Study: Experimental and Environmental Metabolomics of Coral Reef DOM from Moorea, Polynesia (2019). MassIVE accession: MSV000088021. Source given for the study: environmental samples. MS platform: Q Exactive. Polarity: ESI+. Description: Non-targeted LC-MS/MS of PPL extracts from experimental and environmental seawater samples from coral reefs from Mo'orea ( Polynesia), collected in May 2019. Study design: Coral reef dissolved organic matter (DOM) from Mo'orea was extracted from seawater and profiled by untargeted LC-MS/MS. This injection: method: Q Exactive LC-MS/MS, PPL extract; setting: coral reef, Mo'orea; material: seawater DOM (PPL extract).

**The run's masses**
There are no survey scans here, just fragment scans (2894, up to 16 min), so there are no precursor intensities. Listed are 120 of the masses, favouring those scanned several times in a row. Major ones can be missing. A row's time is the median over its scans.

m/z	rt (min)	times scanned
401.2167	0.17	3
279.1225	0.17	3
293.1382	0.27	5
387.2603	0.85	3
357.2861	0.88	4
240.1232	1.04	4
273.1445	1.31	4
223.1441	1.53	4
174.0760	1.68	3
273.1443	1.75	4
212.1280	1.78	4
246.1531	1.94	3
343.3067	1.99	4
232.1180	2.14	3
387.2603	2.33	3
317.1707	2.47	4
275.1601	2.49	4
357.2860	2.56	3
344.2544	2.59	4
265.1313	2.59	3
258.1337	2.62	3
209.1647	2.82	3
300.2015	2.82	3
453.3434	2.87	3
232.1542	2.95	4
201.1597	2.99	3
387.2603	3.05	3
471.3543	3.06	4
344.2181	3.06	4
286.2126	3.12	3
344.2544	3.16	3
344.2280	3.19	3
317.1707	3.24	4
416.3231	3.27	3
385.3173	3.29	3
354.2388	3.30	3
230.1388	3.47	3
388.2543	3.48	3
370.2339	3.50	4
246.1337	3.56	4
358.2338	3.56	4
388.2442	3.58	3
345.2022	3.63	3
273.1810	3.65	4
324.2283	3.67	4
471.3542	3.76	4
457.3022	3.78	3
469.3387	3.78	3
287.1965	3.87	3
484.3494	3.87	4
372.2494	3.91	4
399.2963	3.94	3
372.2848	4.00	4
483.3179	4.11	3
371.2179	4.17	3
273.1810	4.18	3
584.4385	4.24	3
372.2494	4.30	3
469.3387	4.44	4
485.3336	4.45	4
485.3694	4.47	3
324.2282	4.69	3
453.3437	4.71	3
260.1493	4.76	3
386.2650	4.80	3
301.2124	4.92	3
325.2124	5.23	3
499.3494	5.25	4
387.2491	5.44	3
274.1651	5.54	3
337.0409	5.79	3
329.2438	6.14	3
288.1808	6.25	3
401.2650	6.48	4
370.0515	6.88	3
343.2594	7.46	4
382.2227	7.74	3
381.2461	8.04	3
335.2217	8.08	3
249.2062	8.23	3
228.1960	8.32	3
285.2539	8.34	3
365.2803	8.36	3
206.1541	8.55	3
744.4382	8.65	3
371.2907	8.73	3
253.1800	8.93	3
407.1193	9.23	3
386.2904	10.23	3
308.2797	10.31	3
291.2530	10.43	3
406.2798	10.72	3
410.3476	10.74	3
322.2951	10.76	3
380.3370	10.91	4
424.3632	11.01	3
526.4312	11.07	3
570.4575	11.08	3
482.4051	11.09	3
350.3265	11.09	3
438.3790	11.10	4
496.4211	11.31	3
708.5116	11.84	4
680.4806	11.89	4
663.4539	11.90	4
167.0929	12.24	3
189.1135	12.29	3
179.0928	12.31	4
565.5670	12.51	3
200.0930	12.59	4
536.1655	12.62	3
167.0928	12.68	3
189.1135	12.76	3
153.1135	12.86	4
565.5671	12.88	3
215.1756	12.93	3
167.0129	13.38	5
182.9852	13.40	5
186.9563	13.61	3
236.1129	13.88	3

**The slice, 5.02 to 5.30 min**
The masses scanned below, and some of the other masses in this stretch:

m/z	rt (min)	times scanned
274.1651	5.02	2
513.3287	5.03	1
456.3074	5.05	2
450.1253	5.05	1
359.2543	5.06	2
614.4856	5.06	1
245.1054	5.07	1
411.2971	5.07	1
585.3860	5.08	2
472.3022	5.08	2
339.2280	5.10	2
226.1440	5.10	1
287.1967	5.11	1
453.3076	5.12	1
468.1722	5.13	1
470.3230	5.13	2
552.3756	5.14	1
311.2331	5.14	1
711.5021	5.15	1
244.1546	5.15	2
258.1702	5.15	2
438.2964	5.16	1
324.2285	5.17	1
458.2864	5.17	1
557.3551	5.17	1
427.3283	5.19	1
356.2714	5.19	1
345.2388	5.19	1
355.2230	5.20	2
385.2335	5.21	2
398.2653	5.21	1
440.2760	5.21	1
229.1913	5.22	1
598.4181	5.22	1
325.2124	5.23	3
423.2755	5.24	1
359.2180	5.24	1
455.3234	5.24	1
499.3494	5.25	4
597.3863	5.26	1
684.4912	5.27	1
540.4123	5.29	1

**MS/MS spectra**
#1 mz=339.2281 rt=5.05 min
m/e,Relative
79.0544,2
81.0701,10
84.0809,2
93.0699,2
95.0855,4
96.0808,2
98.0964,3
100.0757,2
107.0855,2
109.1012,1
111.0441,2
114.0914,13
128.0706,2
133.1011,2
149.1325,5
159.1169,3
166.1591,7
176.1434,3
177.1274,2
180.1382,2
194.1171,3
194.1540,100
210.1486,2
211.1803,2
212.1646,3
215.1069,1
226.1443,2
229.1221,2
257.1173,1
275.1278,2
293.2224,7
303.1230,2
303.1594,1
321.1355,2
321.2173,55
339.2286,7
Ion C18H31N2O4+, likely [M+H]+ of C18H30N2O4; structure open. Estimated probability 0.85.
Peak formulas, by exact mass: 339.2286 = precursor; 321.2173 = C18H29N2O3+ loss of H2O; 293.2224 = C17H29N2O2+ loss of CH2O2; 194.1540 = C12H20NO+ loss of C6H11NO3; 166.1591 = C11H20N+ loss of C7H11NO4; 149.1325 = C11H17+ loss of C7H14N2O4; 114.0914 = C6H12NO+; 81.0701 = C6H9+

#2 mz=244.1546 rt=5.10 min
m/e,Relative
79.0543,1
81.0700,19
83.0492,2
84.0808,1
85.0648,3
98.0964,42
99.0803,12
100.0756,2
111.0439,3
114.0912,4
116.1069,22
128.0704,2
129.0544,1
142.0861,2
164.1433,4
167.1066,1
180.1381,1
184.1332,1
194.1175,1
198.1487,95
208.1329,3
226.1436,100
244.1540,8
Ion formula C12H22NO4+; adduct and structure open. Estimated probability 1.00.
Peak formulas, by exact mass: 244.1540 = precursor; 226.1436 = C12H20NO3+ loss of H2O; 198.1487 = C11H20NO2+ loss of CH2O2; 164.1433 = C11H18N+ loss of CH4O4; 116.1069 = C6H14NO+ loss of C6H8O3; 114.0912 = C6H12NO+ loss of C6H10O3; 99.0803 = C6H11O+ loss of C6H11NO3; 98.0964 = C6H12N+ loss of C6H10O4; 81.0700 = C6H9+ loss of C6H13NO4

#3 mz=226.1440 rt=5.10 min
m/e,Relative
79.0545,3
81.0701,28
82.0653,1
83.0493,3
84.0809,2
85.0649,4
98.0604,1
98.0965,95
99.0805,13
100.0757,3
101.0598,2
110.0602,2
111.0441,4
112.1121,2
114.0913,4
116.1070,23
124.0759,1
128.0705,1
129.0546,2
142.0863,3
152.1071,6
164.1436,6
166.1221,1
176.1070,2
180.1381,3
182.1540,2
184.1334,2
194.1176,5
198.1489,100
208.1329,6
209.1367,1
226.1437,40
Ion formula C12H20NO3+; adduct and structure open. Estimated probability 1.00.
Peak formulas, by exact mass: 226.1437 = precursor; 208.1329 = C12H18NO2+ loss of H2O; 198.1489 = C11H20NO2+ loss of CO; 194.1176 = C11H16NO2+ loss of CH4O; 164.1436 = C11H18N+ loss of CH2O3; 152.1071 = C9H14NO+ loss of C3H6O2; 116.1070 = C6H14NO+ loss of C6H6O2; 111.0441 = C6H7O2+ loss of C6H13NO; 99.0805 = C6H11O+ loss of C6H9NO2; 98.0965 = C6H12N+ loss of C6H8O3; 81.0701 = C6H9+ loss of C6H11NO3

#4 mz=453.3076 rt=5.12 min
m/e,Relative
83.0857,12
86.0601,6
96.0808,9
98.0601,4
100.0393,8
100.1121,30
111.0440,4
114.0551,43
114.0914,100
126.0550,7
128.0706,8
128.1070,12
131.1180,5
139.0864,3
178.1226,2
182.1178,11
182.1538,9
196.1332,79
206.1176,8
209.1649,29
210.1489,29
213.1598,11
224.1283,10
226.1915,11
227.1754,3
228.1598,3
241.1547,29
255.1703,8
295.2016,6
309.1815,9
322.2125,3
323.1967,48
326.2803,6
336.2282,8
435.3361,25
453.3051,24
Best ion formula, uncertain: C23H41N4O5+. Estimated probability 0.53.
Peak formulas, by exact mass: 453.3051 = precursor; 336.2282 = C18H30N3O3+ loss of C5H11NO2; 326.2803 = C18H36N3O2+ loss of C5H5NO3; 323.1967 = C17H27N2O4+ loss of C6H14N2O; 309.1815 = C16H25N2O4+ loss of C7H16N2O; 295.2016 = C16H27N2O3+ loss of C7H14N2O2; 255.1703 = C13H23N2O3+ loss of C10H18N2O2; 241.1547 = C12H21N2O3+; 226.1915 = C12H24N3O+; 224.1283 = C12H18NO3+; 213.1598 = C11H21N2O2+; 210.1489 = C12H20NO2+; 209.1649 = C12H21N2O+; 206.1176 = C12H16NO2+; 196.1332 = C11H18NO2+; 182.1538 = C11H20NO+; 182.1178 = C10H16NO2+; 131.1180 = C6H15N2O+; 128.1070 = C7H14NO+; 126.0550 = C6H8NO2+; 114.0914 = C6H12NO+; 114.0551 = C5H8NO2+; 111.0440 = C6H7O2+; 100.1121 = C6H14N+; 100.0393 = C4H6NO2+; 96.0808 = C6H10N+; 86.0601 = C4H8NO+; 83.0857 = C6H11+

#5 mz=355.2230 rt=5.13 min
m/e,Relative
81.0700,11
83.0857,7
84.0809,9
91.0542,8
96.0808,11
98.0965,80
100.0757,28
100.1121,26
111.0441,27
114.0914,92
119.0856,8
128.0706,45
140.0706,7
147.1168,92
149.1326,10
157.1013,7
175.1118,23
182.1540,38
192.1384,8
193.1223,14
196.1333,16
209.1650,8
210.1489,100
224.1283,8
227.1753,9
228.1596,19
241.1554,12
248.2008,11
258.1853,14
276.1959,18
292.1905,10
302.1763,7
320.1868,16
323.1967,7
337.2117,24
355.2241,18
Ion formula C18H31N2O5+; adduct and structure open. Estimated probability 0.92.
Peak formulas, by exact mass: 355.2241 = precursor; 337.2117 = C18H29N2O4+ loss of H2O; 323.1967 = C17H27N2O4+ loss of CH4O; 320.1868 = C18H26NO4+ loss of H2O + NH3; 302.1763 = C18H24NO3+ loss of 2 H2O + NH3; 292.1905 = C17H26NO3+ loss of CH5NO2; 276.1959 = C17H26NO2+ loss of CH5NO3; 258.1853 = C17H24NO+; 248.2008 = C16H26NO+ loss of C2H5NO4; 241.1554 = C12H21N2O3+ loss of C6H10O2; 228.1596 = C12H22NO3+ loss of C6H9NO2; 227.1753 = C12H23N2O2+ loss of C6H8O3; 224.1283 = C12H18NO3+ loss of C6H13NO2; 210.1489 = C12H20NO2+ loss of C6H11NO3; 209.1650 = C12H21N2O+ loss of C6H10O4; 196.1333 = C11H18NO2+ loss of C7H13NO3; 193.1223 = C12H17O2+ loss of C6H14N2O3; 192.1384 = C12H18NO+ loss of C6H13NO4; 182.1540 = C11H20NO+ loss of C7H11NO4; 175.1118 = C12H15O+ loss of C6H16N2O4; 157.1013 = C12H13+; 149.1326 = C11H17+; 147.1168 = C11H15+; 140.0706 = C7H10NO2+; 119.0856 = C9H11+; 114.0914 = C6H12NO+; 111.0441 = C6H7O2+; 100.1121 = C6H14N+; 100.0757 = C5H10NO+; 98.0965 = C6H12N+; 96.0808 = C6H10N+; 91.0542 = C7H7+; 84.0809 = C5H10N+; 83.0857 = C6H11+; 81.0700 = C6H9+

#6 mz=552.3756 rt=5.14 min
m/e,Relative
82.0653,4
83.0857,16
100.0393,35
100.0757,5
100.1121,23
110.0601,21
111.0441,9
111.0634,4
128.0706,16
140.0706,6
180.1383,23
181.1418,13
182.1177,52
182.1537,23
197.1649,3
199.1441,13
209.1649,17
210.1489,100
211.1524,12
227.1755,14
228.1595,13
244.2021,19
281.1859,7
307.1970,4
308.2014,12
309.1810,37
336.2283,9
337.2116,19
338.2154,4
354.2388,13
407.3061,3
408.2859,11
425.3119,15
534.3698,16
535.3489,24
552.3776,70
Ion C28H50N5O6+, likely [M+H]+ of C28H49N5O6; structure open. Estimated probability 0.95.
Peak formulas, by exact mass: 552.3776 = precursor; 535.3489 = C28H47N4O6+ loss of NH3; 425.3119 = C22H41N4O4+ loss of C6H9NO2; 408.2859 = C22H38N3O4+ loss of C6H12N2O2; 354.2388 = C18H32N3O4+ loss of C10H18N2O2; 337.2116 = C18H29N2O4+; 336.2283 = C18H30N3O3+; 309.1810 = C16H25N2O4+; 307.1970 = C12H27N4O5+; 281.1859 = C15H25N2O3+; 244.2021 = C12H26N3O2+; 228.1595 = C12H22NO3+; 227.1755 = C12H23N2O2+; 210.1489 = C12H20NO2+; 209.1649 = C12H21N2O+; 199.1441 = C10H19N2O2+; 182.1537 = C11H20NO+; 182.1177 = C10H16NO2+; 180.1383 = C11H18NO+; 140.0706 = C7H10NO2+; 111.0441 = C6H7O2+; 110.0601 = C6H8NO+; 100.1121 = C6H14N+; 100.0757 = C5H10NO+; 100.0393 = C4H6NO2+; 83.0857 = C6H11+; 82.0653 = C5H8N+

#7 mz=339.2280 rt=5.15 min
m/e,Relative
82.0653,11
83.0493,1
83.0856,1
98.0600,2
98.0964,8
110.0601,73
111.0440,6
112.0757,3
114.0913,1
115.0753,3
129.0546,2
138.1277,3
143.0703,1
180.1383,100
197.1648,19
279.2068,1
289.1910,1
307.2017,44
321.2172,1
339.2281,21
Ion C18H31N2O4+, likely [M+H]+ of C18H30N2O4; structure open. Estimated probability 0.87.
Peak formulas, by exact mass: 339.2281 = precursor; 307.2017 = C17H27N2O3+ loss of CH4O; 197.1648 = C11H21N2O+ loss of C7H10O3; 180.1383 = C11H18NO+ loss of C7H13NO3; 111.0440 = C6H7O2+; 110.0601 = C6H8NO+; 98.0964 = C6H12N+; 82.0653 = C5H8N+

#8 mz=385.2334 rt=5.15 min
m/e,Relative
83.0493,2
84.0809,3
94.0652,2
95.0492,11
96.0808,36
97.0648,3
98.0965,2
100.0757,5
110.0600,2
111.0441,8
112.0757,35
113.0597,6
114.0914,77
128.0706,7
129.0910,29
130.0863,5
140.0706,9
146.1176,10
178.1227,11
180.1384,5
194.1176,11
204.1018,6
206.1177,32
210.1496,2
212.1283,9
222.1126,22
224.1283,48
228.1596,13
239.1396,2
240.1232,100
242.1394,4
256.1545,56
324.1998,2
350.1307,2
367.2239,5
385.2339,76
Ion C19H33N2O6+, likely [M+H]+ of C19H32N2O6; structure open. Estimated probability 0.85.
Peak formulas, by exact mass: 385.2339 = precursor; 367.2239 = C19H31N2O5+ loss of H2O; 256.1545 = C13H22NO4+ loss of C6H11NO2; 242.1394 = C12H20NO4+ loss of C7H13NO2; 240.1232 = C12H18NO4+ loss of C7H15NO2; 228.1596 = C12H22NO3+ loss of C7H11NO3; 224.1283 = C12H18NO3+ loss of C7H15NO3; 222.1126 = C12H16NO3+ loss of C7H17NO3; 212.1283 = C11H18NO3+ loss of C8H15NO3; 206.1177 = C12H16NO2+ loss of C7H17NO4; 204.1018 = C12H14NO2+; 194.1176 = C11H16NO2+ loss of C8H17NO4; 180.1384 = C11H18NO+; 178.1227 = C11H16NO+; 146.1176 = C7H16NO2+; 140.0706 = C7H10NO2+; 130.0863 = C6H12NO2+; 129.0910 = C7H13O2+; 114.0914 = C6H12NO+; 113.0597 = C6H9O2+; 112.0757 = C6H10NO+; 111.0441 = C6H7O2+; 100.0757 = C5H10NO+; 96.0808 = C6H10N+; 95.0492 = C6H7O+

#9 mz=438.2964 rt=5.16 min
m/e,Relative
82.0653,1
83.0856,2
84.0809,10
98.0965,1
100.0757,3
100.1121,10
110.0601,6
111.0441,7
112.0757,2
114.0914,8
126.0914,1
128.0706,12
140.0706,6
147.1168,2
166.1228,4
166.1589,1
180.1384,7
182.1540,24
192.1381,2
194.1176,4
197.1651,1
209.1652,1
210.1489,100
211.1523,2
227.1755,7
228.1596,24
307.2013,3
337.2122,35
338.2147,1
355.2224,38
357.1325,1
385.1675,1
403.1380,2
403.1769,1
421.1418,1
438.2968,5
Ion formula C23H40N3O5+; adduct and structure open. Estimated probability 0.95.
Peak formulas, by exact mass: 438.2968 = precursor; 355.2224 = C18H31N2O5+ loss of C5H9N; 337.2122 = C18H29N2O4+ loss of C5H11NO; 228.1596 = C12H22NO3+; 227.1755 = C12H23N2O2+; 210.1489 = C12H20NO2+; 194.1176 = C11H16NO2+; 182.1540 = C11H20NO+; 180.1384 = C11H18NO+; 140.0706 = C7H10NO2+; 114.0914 = C6H12NO+; 111.0441 = C6H7O2+; 110.0601 = C6H8NO+; 100.1121 = C6H14N+; 84.0809 = C5H10N+

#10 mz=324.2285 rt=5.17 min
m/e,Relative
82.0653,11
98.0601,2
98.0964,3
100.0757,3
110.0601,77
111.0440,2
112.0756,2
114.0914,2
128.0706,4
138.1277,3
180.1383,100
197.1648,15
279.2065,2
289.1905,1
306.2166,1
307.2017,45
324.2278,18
Ion formula C17H30N3O3+; adduct and structure open. Estimated probability 0.97.
Peak formulas, by exact mass: 324.2278 = precursor; 307.2017 = C17H27N2O3+ loss of NH3; 197.1648 = C11H21N2O+ loss of C6H9NO2; 180.1383 = C11H18NO+ loss of C6H12N2O2; 110.0601 = C6H8NO+; 82.0653 = C5H8N+

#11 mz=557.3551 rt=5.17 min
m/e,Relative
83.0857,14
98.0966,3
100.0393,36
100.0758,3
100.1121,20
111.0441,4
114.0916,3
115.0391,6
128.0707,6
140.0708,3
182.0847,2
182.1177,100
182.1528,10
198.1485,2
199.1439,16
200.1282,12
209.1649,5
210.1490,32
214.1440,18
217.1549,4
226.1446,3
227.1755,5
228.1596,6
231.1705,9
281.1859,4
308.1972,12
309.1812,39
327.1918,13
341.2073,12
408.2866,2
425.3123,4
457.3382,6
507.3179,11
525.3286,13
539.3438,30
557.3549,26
Ion C27H49N4O8+, likely [M+H]+ of C27H48N4O8; structure open. Estimated probability 0.99. Class: Fatty Acyls.
Peak formulas, by exact mass: 557.3549 = precursor; 539.3438 = C27H47N4O7+ loss of H2O; 525.3286 = C26H45N4O7+ loss of CH4O; 507.3179 = C26H43N4O6+; 457.3382 = C23H45N4O5+ loss of C4H4O3; 341.2073 = C17H29N2O5+; 327.1918 = C16H27N2O5+; 309.1812 = C16H25N2O4+; 308.1972 = C16H26N3O3+; 281.1859 = C15H25N2O3+; 231.1705 = C11H23N2O3+; 228.1596 = C12H22NO3+; 227.1755 = C12H23N2O2+; 214.1440 = C11H20NO3+; 210.1490 = C12H20NO2+; 209.1649 = C12H21N2O+; 200.1282 = C10H18NO3+; 199.1439 = C10H19N2O2+; 182.1177 = C10H16NO2+; 115.0391 = C5H7O3+; 111.0441 = C6H7O2+; 100.1121 = C6H14N+; 100.0393 = C4H6NO2+; 83.0857 = C6H11+
Structure candidates for C27H48N4O8 [M+H]+, most likely first: COC(=O)CCC(=O)NCCCCCCNC(=O)CCCCC(=O)NCCCCCCNC(=O)CCC(=O)O (in silico) 0.10; not listed 0.90

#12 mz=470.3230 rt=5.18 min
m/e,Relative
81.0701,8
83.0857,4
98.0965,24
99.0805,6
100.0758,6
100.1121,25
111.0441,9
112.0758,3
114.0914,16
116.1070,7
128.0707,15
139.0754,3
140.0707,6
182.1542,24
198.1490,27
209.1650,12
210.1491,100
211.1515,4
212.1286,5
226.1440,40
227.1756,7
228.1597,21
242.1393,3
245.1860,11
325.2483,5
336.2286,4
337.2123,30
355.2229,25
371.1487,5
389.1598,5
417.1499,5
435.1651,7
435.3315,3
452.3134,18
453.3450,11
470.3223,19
Ion C24H44N3O6+, likely [M+H]+ of C24H43N3O6; structure open. Estimated probability 0.87.
Peak formulas, by exact mass: 470.3223 = precursor; 452.3134 = C24H42N3O5+ loss of H2O; 355.2229 = C18H31N2O5+ loss of C6H13NO; 337.2123 = C18H29N2O4+ loss of C6H15NO2; 336.2286 = C18H30N3O3+ loss of C6H14O3; 325.2483 = C18H33N2O3+ loss of C6H11NO3; 245.1860 = C12H25N2O3+; 228.1597 = C12H22NO3+; 227.1756 = C12H23N2O2+; 226.1440 = C12H20NO3+; 212.1286 = C11H18NO3+; 210.1491 = C12H20NO2+; 209.1650 = C12H21N2O+; 198.1490 = C11H20NO2+; 182.1542 = C11H20NO+; 140.0707 = C7H10NO2+; 116.1070 = C6H14NO+; 114.0914 = C6H12NO+; 111.0441 = C6H7O2+; 100.1121 = C6H14N+; 100.0758 = C5H10NO+; 99.0805 = C6H11O+; 98.0965 = C6H12N+; 81.0701 = C6H9+

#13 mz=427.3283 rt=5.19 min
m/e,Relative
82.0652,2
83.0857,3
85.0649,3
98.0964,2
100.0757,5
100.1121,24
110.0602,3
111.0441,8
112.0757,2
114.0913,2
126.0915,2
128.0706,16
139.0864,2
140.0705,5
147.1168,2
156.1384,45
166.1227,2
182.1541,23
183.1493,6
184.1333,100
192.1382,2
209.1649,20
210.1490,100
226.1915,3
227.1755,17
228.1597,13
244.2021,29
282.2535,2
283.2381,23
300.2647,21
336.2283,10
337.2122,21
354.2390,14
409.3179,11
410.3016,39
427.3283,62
Ion C22H43N4O4+, likely [M+H]+ of C22H42N4O4; structure open. Estimated probability 0.97.
Peak formulas, by exact mass: 427.3283 = precursor; 410.3016 = C22H40N3O4+ loss of NH3; 409.3179 = C22H41N4O3+ loss of H2O; 354.2390 = C18H32N3O4+ loss of C4H11N; 300.2647 = C16H34N3O2+ loss of C6H9NO2; 283.2381 = C16H31N2O2+ loss of C6H12N2O2; 244.2021 = C12H26N3O2+ loss of C10H17NO2; 228.1597 = C12H22NO3+ loss of C10H21N3O; 227.1755 = C12H23N2O2+; 210.1490 = C12H20NO2+; 209.1649 = C12H21N2O+; 184.1333 = C10H18NO2+; 183.1493 = C10H19N2O+; 182.1541 = C11H20NO+; 156.1384 = C9H18NO+; 140.0705 = C7H10NO2+; 111.0441 = C6H7O2+; 100.1121 = C6H14N+; 100.0757 = C5H10NO+

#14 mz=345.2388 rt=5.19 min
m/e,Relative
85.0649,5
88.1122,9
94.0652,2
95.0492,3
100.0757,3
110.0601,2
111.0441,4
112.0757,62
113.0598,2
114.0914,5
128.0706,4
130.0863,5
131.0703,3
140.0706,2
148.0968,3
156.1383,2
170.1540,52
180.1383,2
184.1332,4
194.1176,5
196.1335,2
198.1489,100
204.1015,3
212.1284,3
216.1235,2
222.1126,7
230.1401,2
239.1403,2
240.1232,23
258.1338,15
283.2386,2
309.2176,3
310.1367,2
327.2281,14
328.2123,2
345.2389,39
Best ion formula, uncertain: C17H33N2O5+. Estimated probability 0.53.
Peak formulas, by exact mass: 345.2389 = precursor; 327.2281 = C17H31N2O4+ loss of H2O; 258.1338 = C12H20NO5+ loss of C5H13N; 198.1489 = C11H20NO2+ loss of C6H13NO3; 184.1332 = C10H18NO2+ loss of C7H15NO3; 170.1540 = C10H20NO+ loss of C7H13NO4; 130.0863 = C6H12NO2+; 114.0914 = C6H12NO+; 112.0757 = C6H10NO+; 111.0441 = C6H7O2+; 88.1122 = C5H14N+; 85.0649 = C5H9O+

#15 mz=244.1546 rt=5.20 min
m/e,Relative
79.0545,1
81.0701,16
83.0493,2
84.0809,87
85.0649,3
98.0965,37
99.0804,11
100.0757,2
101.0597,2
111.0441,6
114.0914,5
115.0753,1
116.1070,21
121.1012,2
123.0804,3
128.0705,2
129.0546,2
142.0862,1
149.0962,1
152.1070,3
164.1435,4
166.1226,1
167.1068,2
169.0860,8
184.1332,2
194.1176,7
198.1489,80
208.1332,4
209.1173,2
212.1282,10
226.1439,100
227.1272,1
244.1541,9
Ion formula C12H22NO4+; adduct and structure open. Estimated probability 1.00.
Peak formulas, by exact mass: 244.1541 = precursor; 226.1439 = C12H20NO3+ loss of H2O; 212.1282 = C11H18NO3+ loss of CH4O; 198.1489 = C11H20NO2+ loss of CH2O2; 194.1176 = C11H16NO2+; 169.0860 = C9H13O3+ loss of C3H9NO; 116.1070 = C6H14NO+ loss of C6H8O3; 114.0914 = C6H12NO+ loss of C6H10O3; 111.0441 = C6H7O2+ loss of C6H15NO2; 99.0804 = C6H11O+ loss of C6H11NO3; 98.0965 = C6H12N+ loss of C6H10O4; 84.0809 = C5H10N+ loss of C7H12O4; 81.0701 = C6H9+ loss of C6H13NO4

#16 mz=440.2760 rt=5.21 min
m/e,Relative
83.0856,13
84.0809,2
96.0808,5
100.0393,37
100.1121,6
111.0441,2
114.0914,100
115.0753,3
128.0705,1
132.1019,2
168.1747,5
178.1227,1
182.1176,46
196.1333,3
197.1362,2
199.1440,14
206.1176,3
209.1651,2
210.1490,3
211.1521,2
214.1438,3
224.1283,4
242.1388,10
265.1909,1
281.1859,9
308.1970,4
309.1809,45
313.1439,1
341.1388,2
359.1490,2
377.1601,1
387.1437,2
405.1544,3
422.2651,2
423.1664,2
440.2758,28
Ion formula C22H38N3O6+; adduct and structure open. Another ion of the same compound would help confirm this. Estimated probability 0.96.
Peak formulas, by exact mass: 440.2758 = precursor; 309.1809 = C16H25N2O4+ loss of C6H13NO2; 281.1859 = C15H25N2O3+ loss of C7H13NO3; 242.1388 = C12H20NO4+ loss of C10H18N2O2; 224.1283 = C12H18NO3+; 199.1440 = C10H19N2O2+; 182.1176 = C10H16NO2+; 168.1747 = C11H22N+; 114.0914 = C6H12NO+; 100.1121 = C6H14N+; 100.0393 = C4H6NO2+; 96.0808 = C6H10N+; 83.0856 = C6H11+

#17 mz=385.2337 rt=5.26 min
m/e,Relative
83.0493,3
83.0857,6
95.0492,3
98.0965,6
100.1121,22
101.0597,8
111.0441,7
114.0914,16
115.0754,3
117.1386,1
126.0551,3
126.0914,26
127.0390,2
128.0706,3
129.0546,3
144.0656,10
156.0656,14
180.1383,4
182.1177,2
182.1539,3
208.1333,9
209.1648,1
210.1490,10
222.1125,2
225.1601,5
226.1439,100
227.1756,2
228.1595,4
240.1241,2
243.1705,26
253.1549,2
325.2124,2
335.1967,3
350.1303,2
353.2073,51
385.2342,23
Ion C19H33N2O6+, likely [M+H]+ of C19H32N2O6; structure open. Estimated probability 0.84.
Peak formulas, by exact mass: 385.2342 = precursor; 353.2073 = C18H29N2O5+ loss of CH4O; 243.1705 = C12H23N2O3+ loss of C7H10O3; 226.1439 = C12H20NO3+ loss of C7H13NO3; 225.1601 = C12H21N2O2+ loss of C7H12O4; 210.1490 = C12H20NO2+ loss of C7H13NO4; 208.1333 = C12H18NO2+ loss of C7H15NO4; 156.0656 = C7H10NO3+; 144.0656 = C6H10NO3+; 126.0914 = C7H12NO+; 114.0914 = C6H12NO+; 111.0441 = C6H7O2+; 101.0597 = C5H9O2+; 100.1121 = C6H14N+; 98.0965 = C6H12N+; 83.0857 = C6H11+

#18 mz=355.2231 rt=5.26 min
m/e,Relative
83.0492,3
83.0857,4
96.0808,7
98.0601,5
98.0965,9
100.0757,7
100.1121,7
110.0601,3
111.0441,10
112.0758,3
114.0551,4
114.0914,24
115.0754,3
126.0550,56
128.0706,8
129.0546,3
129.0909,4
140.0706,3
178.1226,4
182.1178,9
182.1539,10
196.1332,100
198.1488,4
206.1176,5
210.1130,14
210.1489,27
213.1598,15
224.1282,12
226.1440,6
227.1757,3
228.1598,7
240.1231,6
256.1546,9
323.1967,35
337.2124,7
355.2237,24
Ion formula C18H31N2O5+; adduct and structure open. Estimated probability 0.99.
Peak formulas, by exact mass: 355.2237 = precursor; 337.2124 = C18H29N2O4+ loss of H2O; 323.1967 = C17H27N2O4+ loss of CH4O; 256.1546 = C13H22NO4+ loss of C5H9NO; 240.1231 = C12H18NO4+ loss of C6H13NO; 228.1598 = C12H22NO3+ loss of C6H9NO2; 226.1440 = C12H20NO3+ loss of C6H11NO2; 224.1282 = C12H18NO3+ loss of C6H13NO2; 213.1598 = C11H21N2O2+ loss of C7H10O3; 210.1489 = C12H20NO2+ loss of C6H11NO3; 210.1130 = C11H16NO3+ loss of C7H15NO2; 206.1176 = C12H16NO2+ loss of C6H15NO3; 196.1332 = C11H18NO2+ loss of C7H13NO3; 182.1539 = C11H20NO+ loss of C7H11NO4; 182.1178 = C10H16NO2+ loss of C8H15NO3; 129.0909 = C7H13O2+; 126.0550 = C6H8NO2+; 114.0914 = C6H12NO+; 111.0441 = C6H7O2+; 100.1121 = C6H14N+; 100.0757 = C5H10NO+; 98.0965 = C6H12N+; 98.0601 = C5H8NO+; 96.0808 = C6H10N+

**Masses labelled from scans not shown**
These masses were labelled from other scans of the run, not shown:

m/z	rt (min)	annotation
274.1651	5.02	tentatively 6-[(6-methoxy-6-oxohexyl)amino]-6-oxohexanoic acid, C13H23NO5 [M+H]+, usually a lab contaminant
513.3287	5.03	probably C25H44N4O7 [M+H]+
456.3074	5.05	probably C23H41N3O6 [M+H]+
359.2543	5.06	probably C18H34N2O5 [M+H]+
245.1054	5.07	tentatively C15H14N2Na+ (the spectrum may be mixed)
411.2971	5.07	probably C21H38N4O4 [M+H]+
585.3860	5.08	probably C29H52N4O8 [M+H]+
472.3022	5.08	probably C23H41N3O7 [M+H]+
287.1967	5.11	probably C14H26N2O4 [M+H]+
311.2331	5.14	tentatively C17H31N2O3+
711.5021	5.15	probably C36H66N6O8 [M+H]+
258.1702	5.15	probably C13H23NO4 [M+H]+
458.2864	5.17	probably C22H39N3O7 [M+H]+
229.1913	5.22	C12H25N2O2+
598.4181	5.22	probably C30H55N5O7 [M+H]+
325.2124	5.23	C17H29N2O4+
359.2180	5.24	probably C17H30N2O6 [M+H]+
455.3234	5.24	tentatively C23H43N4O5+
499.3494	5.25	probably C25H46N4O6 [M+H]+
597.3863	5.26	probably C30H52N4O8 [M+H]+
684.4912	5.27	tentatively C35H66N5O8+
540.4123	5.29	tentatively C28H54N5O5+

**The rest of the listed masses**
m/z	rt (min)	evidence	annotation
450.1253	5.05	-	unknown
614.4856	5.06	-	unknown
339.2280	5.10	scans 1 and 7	probably C18H30N2O4 [M+H]+
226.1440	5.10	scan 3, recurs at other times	C12H20NO3+ (perhaps background, or a peak's tail)
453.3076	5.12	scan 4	tentatively C23H41N4O5+
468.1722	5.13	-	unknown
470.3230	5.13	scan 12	probably C24H43N3O6 [M+H]+
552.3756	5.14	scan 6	probably C28H49N5O6 [M+H]+
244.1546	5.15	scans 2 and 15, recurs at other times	C12H22NO4+ (perhaps background, or a peak's tail)
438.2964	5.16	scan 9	C23H40N3O5+
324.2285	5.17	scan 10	C17H30N3O3+
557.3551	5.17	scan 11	probably C27H48N4O8 [M+H]+
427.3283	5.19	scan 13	probably C22H42N4O4 [M+H]+
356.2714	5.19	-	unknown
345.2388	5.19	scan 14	tentatively C17H33N2O5+
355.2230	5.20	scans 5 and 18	C18H31N2O5+
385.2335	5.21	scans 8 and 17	probably C19H32N2O6 [M+H]+
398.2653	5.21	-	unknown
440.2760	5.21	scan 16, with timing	probably [M+H-H2O]+ of the molecule that gives 458.2864 (C22H39N3O7)
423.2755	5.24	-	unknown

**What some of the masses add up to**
- At 5.17 min, 2 masses probably come from one molecule, C22H39N3O7: 458.2864 [M+H]+ and 440.2760 [M+H-H2O]+.